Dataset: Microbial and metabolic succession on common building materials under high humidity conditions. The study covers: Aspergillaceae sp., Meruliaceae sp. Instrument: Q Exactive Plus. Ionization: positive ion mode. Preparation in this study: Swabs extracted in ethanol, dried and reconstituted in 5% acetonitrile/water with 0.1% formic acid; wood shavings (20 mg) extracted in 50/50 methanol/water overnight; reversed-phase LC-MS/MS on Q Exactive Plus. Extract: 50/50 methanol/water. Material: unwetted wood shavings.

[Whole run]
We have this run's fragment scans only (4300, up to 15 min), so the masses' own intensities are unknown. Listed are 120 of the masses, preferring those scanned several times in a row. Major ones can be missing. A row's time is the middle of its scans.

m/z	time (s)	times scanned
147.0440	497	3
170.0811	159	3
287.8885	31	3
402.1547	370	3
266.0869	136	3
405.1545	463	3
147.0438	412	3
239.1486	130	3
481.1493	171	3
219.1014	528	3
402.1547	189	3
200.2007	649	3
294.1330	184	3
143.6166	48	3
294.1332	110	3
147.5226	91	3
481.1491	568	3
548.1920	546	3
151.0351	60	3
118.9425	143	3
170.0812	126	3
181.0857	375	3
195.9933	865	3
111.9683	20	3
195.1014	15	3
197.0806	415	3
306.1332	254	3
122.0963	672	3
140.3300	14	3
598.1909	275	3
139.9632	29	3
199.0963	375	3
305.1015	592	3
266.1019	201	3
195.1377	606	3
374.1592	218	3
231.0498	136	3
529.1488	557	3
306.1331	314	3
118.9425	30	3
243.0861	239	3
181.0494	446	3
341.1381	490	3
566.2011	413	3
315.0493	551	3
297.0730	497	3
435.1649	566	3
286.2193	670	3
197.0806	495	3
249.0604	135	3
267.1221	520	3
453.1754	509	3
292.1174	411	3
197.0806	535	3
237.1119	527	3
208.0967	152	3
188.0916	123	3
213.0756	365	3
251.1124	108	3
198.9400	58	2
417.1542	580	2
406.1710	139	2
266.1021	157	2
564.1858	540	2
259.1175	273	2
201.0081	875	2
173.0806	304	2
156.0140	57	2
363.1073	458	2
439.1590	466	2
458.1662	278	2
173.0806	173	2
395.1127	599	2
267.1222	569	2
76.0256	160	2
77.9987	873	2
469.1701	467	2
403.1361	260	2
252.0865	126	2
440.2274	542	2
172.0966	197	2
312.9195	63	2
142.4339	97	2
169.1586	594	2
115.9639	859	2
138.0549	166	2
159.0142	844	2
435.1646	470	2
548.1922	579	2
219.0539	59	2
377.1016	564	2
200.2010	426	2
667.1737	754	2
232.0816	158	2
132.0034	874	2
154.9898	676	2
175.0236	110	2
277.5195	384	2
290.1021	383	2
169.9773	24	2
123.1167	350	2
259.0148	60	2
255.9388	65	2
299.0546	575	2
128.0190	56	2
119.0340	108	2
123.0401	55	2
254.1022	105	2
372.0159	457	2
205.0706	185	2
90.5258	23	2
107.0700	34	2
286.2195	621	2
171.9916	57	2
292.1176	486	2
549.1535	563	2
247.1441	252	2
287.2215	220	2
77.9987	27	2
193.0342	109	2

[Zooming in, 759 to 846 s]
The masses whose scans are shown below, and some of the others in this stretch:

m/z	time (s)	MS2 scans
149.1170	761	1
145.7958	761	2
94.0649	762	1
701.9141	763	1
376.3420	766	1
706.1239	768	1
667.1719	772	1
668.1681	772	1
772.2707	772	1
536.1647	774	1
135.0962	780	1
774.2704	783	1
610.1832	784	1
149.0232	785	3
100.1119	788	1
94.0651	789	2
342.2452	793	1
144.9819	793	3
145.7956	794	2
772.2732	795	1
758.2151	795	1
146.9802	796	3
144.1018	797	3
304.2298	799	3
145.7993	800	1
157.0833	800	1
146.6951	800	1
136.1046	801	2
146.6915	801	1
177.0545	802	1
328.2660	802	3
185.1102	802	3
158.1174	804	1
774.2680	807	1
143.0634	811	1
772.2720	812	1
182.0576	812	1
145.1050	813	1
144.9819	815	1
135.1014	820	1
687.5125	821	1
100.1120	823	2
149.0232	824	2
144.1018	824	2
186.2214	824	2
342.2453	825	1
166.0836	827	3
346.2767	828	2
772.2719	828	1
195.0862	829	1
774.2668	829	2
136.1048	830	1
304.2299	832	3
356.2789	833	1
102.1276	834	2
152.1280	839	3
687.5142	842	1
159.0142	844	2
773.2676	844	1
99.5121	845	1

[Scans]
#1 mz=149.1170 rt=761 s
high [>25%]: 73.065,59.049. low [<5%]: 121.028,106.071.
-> Peaks explained: 73.065 C4H9O+, 59.049 C3H7O+. Likely formula C7H16O3 ([M+H]+, ion C7H17O3+). Likely class: Organooxygen compounds.
Candidates for C7H16O3 [M+H]+, with the chance of each:
1-(1-methoxypropan-2-yloxy)propan-2-ol, COCC(C)OCC(C)O 21%
2-(2-methoxypropoxy)propan-1-ol, COC(C)COC(C)CO 3%
other 76%

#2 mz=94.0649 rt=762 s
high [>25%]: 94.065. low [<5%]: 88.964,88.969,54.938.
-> Best ion formula, uncertain: C6H8N+. A better scan would help confirm this.

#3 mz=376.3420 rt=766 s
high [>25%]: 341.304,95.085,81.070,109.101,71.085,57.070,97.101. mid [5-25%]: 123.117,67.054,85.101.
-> Assigned ions: 341.304 C21H41O3+, 95.085 C7H11+. Tentative: MG 18:0 (C21H42O4, [M+NH4]+). Compound class: monoacylglycerol.

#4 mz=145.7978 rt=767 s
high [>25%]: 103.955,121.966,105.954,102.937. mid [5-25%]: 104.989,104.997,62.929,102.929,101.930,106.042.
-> Likely inorganic or metal-containing ion.

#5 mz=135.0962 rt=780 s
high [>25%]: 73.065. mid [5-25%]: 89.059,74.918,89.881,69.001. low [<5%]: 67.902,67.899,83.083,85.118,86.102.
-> No confident formula. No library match.

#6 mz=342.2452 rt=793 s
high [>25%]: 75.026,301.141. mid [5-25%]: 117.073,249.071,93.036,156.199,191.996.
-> Formula candidates: C19H36NO2S+, score 0.45. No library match.

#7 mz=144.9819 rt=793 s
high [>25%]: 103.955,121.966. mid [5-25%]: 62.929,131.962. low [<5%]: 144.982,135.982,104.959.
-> Likely inorganic or metal-containing ion.

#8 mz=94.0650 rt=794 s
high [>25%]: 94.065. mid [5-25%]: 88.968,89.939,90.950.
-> Best ion formula, uncertain: C6H8N+.

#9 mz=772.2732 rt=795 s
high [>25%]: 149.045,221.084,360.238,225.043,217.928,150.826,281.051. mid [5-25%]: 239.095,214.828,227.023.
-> Likely siloxane background ion.

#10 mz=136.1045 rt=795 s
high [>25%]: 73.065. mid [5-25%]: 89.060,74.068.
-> Likely 2-(2-Ethoxyethoxy)ethanol, CCOCCOCCO (C6H14O3, [M+H]+). Likely class: Organooxygen compounds. What was isolated is the M+1 isotope of that ion.

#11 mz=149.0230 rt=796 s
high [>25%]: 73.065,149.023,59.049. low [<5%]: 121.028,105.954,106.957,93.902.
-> Composition C8H5O3+; not identified further. A better scan would help confirm this. Some main peaks are unassigned, so the spectrum may be mixed.

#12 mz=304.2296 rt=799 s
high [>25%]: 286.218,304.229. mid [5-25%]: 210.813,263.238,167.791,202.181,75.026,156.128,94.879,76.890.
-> Precursor loses H2O to 286.218. Best ion formula, uncertain: C16H34NO2S+. A better scan would help confirm this.

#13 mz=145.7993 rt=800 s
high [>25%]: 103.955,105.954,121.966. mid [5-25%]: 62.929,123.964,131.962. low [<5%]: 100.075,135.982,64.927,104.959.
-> Likely inorganic or metal-containing ion.

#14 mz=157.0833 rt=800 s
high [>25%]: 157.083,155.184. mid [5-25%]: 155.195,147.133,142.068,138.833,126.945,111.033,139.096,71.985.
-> Composition C6H14NaO3+; not identified further. This ion alone may not settle the call.

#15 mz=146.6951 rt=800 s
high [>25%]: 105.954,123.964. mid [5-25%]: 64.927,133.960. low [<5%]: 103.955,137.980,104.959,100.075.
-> Likely inorganic or metal-containing ion.

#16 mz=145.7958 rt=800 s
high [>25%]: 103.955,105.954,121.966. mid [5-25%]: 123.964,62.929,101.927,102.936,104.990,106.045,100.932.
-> Likely inorganic or metal-containing ion.

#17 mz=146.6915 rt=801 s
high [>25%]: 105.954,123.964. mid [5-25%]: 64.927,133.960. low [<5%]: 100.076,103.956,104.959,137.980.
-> Likely inorganic or metal-containing ion.

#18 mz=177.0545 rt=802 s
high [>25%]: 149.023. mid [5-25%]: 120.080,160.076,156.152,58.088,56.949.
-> Precursor loses C2H4 to 149.023. Formula candidates: C10H9O3+, score 0.71. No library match.

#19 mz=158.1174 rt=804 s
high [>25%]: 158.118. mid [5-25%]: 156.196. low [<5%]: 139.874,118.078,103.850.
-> Best ion formula, uncertain: C8H16NO2+.

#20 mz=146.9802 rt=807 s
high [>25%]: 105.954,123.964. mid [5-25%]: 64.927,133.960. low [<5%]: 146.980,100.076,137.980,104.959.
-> Likely inorganic or metal-containing ion. A better scan would help confirm this.

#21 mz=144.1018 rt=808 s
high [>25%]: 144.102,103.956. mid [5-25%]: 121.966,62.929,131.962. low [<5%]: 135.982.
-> Best ion formula, uncertain: C7H14NO2+. Some main peaks are unassigned, so the spectrum may be mixed.

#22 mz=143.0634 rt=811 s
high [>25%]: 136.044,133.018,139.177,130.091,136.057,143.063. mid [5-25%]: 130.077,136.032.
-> Best ion formula, uncertain: C6H11N2S+. A better scan would help confirm this. Some main peaks are unassigned, so the spectrum may be mixed.

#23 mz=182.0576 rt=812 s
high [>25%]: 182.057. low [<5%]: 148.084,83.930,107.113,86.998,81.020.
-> Best ion formula, uncertain: C7H13KNO2+. This ion alone may not settle the call.

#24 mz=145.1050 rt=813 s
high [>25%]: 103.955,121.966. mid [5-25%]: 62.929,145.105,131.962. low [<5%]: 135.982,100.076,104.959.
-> Best ion formula, uncertain: C7H14NO2+. What was isolated is the M+1 isotope of that ion.

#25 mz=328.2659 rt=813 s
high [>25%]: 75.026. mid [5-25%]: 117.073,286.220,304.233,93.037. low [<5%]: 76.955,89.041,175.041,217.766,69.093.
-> Formula candidates: C19H38NOS+, score 0.21. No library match.

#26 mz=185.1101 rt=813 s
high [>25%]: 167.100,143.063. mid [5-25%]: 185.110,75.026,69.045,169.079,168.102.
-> Precursor loses H2O to 167.100, C3H6 to 143.063. Low-mass fragments fit 69.045 C3H5N2+. No confident formula. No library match.

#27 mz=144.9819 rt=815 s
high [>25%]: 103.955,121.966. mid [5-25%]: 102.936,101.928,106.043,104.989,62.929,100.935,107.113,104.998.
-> Likely inorganic or metal-containing ion.

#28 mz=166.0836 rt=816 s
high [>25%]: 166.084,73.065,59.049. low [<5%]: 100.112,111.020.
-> Best ion formula, uncertain: C7H13NNaO2+. A better scan would help confirm this.
Candidates for C7H13NO2 [M+Na]+, with the chance of each:
Dimethylaminoethyl acrylate, C=CC(=O)OCCN(C)C 10%
other 90%

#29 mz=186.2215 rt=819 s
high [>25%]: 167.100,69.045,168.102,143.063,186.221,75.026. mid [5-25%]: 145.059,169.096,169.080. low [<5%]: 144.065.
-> Best ion formula, uncertain: C12H28N+. A better scan would help confirm this. Some main peaks are unassigned, so the spectrum may be mixed.

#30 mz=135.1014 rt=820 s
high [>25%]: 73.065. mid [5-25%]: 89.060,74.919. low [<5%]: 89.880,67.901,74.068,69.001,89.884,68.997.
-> Precursor loses C2H6O to 89.060. Peaks explained: 89.060 C4H9O2+, 73.065 C4H9O+. Likely 2-(2-Ethoxyethoxy)ethanol, CCOCCOCCO (C6H14O3, [M+H]+). Likely class: Organooxygen compounds.
Candidates for C6H14O3 [M+H]+, with the chance of each:
2-(2-Ethoxyethoxy)ethanol, CCOCCOCCO 80%
other 20%

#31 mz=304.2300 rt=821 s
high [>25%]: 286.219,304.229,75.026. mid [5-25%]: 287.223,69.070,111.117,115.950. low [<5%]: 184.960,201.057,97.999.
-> Precursor loses H2O to 286.219. Composition C16H34NO2S+; not identified further. A better scan would help confirm this.
Candidates for C16H33NO2S [M+H]+, with the chance of each:
4-[[methyl(9-sulfanylnonyl)amino]methyl]oxan-4-ol, CN(CCCCCCCCCS)CC1(O)CCOCC1 21%
other 79%

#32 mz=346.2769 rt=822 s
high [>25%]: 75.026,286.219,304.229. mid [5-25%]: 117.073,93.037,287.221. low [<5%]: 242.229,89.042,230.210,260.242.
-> Precursor loses C3H6 to 304.229. Formula candidates: C19H40NO2S+, score 0.23. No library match.

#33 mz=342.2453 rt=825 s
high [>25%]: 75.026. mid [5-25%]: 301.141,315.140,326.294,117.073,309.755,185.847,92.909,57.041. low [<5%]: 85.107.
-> Formula candidates: C19H36NO2S+, score 0.13. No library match.

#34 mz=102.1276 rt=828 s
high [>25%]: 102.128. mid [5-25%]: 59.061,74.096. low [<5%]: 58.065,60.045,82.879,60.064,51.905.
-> Precursor loses C2H4 to 74.096. Fragment formulas: 74.096 C4H12N+, 58.065 C3H8N+. Composition C6H16N+; not identified further.

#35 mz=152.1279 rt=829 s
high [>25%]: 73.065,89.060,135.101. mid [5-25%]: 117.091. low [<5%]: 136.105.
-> Precursor loses NH3 to 135.101, H2O + NH3 to 117.091. Assigned ions: 135.101 C6H15O3+, 117.091 C6H13O2+, 89.060 C4H9O2+, 73.065 C4H9O+. Likely 2-(2-Ethoxyethoxy)ethanol, CCOCCOCCO (C6H14O3, [M+NH4]+). Likely class: Organooxygen compounds.
Candidates for C6H14O3 [M+NH4]+, with the chance of each:
2-(2-Ethoxyethoxy)ethanol, CCOCCOCCO 81%
other 19%

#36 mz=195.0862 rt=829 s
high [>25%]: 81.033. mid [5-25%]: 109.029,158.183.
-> Assigned ions: 109.029 C6H5O2+, 81.033 C5H5O+. Likely formula C7H14O6 ([M+H]+, ion C7H15O6+).
Candidates for C7H14O6 [M+H]+, with the chance of each:
Quebrachitol, COC1C(O)C(O)C(O)C(O)C1O 26%
Methyl beta-galactoside, COC1OC(CO)C(O)C(O)C1O 24%
5-[(1R)-1-hydroxy-2-methoxyethyl]oxolane-2,3,4-triol, COCC(O)C1OC(O)C(O)C1O 11%
other 39%

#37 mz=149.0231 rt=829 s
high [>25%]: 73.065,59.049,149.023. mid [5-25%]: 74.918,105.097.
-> Composition C8H5O3+; not identified further. A better scan would help confirm this. Some main peaks are unassigned, so the spectrum may be mixed.

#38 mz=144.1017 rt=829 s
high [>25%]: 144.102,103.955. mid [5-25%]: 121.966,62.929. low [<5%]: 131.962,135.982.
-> Best ion formula, uncertain: C7H14NO2+.

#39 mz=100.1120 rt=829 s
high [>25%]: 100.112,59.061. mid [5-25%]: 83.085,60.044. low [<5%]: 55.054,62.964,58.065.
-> Precursor loses NH3 to 83.085. Assigned ions: 83.085 C6H11+, 55.054 C4H7+. Composition C6H14N+; not identified further.

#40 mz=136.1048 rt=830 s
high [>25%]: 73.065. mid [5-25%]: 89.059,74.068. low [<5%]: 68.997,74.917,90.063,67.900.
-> Likely 2-(2-Ethoxyethoxy)ethanol, CCOCCOCCO (C6H14O3, [M+H]+). Likely class: Organooxygen compounds. What was isolated is the M+1 isotope of that ion.

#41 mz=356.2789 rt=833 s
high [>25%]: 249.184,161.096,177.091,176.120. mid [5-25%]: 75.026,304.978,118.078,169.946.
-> Peaks explained: 177.091 C11H13O2+, 161.096 C11H13O+. Best ion formula, uncertain: C20H38NO4+.

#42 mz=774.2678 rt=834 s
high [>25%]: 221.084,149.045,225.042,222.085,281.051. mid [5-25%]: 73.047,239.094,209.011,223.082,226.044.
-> Low-mass fragments fit 149.045 C5H9O5+. No confident formula. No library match.

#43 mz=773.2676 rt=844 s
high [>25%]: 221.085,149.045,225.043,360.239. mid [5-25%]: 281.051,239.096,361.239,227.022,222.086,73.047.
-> Likely siloxane background ion.

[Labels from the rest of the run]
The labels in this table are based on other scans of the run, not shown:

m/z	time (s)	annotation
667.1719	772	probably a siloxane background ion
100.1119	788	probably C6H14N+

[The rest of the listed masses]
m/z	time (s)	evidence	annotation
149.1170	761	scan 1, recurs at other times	probably C7H16O3 [M+H]+ (perhaps background, or a peak's tail)
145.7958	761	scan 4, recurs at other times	probably an inorganic or metal-containing ion (perhaps background, or a peak's tail)
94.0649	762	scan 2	tentatively C6H8N+
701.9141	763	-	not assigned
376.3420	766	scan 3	tentatively MG 18:0 or an isomer, C21H42O4 [M+NH4]+
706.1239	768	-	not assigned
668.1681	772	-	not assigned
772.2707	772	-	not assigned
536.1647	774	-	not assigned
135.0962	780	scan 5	not assigned
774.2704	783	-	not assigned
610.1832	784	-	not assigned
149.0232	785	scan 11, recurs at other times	probably C8H5O3+ (the spectrum may be mixed) (perhaps background, or a peak's tail)
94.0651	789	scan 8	tentatively C6H8N+
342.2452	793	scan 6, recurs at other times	not assigned (perhaps background, or a peak's tail)
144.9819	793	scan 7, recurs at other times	probably an inorganic or metal-containing ion (perhaps background, or a peak's tail)
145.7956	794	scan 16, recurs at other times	probably an inorganic or metal-containing ion (perhaps background, or a peak's tail)
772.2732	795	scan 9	probably a siloxane background ion
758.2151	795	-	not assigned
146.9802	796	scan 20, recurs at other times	probably an inorganic or metal-containing ion (perhaps background, or a peak's tail)
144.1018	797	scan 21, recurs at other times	tentatively C7H14NO2+ (the spectrum may be mixed) (perhaps background, or a peak's tail)
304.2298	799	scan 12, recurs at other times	tentatively C16H34NO2S+ (perhaps background, or a peak's tail)
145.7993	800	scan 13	probably an inorganic or metal-containing ion
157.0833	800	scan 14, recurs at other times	probably C6H14NaO3+ (perhaps background, or a peak's tail)
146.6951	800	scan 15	probably an inorganic or metal-containing ion
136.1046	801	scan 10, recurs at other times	perhaps an isotope peak of C6H15O3+ (perhaps background, or a peak's tail)
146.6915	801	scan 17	probably an inorganic or metal-containing ion
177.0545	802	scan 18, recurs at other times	not assigned (perhaps background, or a peak's tail)
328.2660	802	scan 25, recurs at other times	not assigned (perhaps background, or a peak's tail)
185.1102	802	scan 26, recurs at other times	not assigned (perhaps background, or a peak's tail)
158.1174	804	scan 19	tentatively C8H16NO2+
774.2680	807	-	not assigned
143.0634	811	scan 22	tentatively C6H11N2S+ (the spectrum may be mixed)
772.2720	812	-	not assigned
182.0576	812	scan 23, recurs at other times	tentatively C7H13KNO2+ (perhaps background, or a peak's tail)
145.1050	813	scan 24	perhaps an isotope peak of C7H14NO2+
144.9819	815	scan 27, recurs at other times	probably an inorganic or metal-containing ion (perhaps background, or a peak's tail)
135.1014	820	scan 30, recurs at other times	likely 2-(2-Ethoxyethoxy)ethanol, C6H14O3 [M+H]+, usually a lab contaminant (perhaps background, or a peak's tail)
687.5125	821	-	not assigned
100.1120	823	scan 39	probably C6H14N+
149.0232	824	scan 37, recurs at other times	probably C8H5O3+ (the spectrum may be mixed) (perhaps background, or a peak's tail)
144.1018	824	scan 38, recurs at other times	tentatively C7H14NO2+ (perhaps background, or a peak's tail)
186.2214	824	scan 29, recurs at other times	tentatively C12H28N+ (the spectrum may be mixed) (perhaps background, or a peak's tail)
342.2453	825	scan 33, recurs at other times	not assigned (perhaps background, or a peak's tail)
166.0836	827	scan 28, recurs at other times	tentatively C7H13NNaO2+ (perhaps background, or a peak's tail)
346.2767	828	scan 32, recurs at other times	not assigned (perhaps background, or a peak's tail)
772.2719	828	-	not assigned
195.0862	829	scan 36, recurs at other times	probably C7H14O6 [M+H]+ (perhaps background, or a peak's tail)
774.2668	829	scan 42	not assigned
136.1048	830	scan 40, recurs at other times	perhaps an isotope peak of C6H15O3+ (perhaps background, or a peak's tail)
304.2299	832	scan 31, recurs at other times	probably C16H34NO2S+ (perhaps background, or a peak's tail)
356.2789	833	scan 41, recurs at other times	tentatively C20H38NO4+ (perhaps background, or a peak's tail)
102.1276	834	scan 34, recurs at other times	probably C6H16N+ (perhaps background, or a peak's tail)
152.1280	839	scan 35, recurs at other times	likely 2-(2-Ethoxyethoxy)ethanol, C6H14O3 [M+NH4]+, usually a lab contaminant (perhaps background, or a peak's tail)
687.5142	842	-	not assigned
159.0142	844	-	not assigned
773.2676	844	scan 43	probably a siloxane background ion
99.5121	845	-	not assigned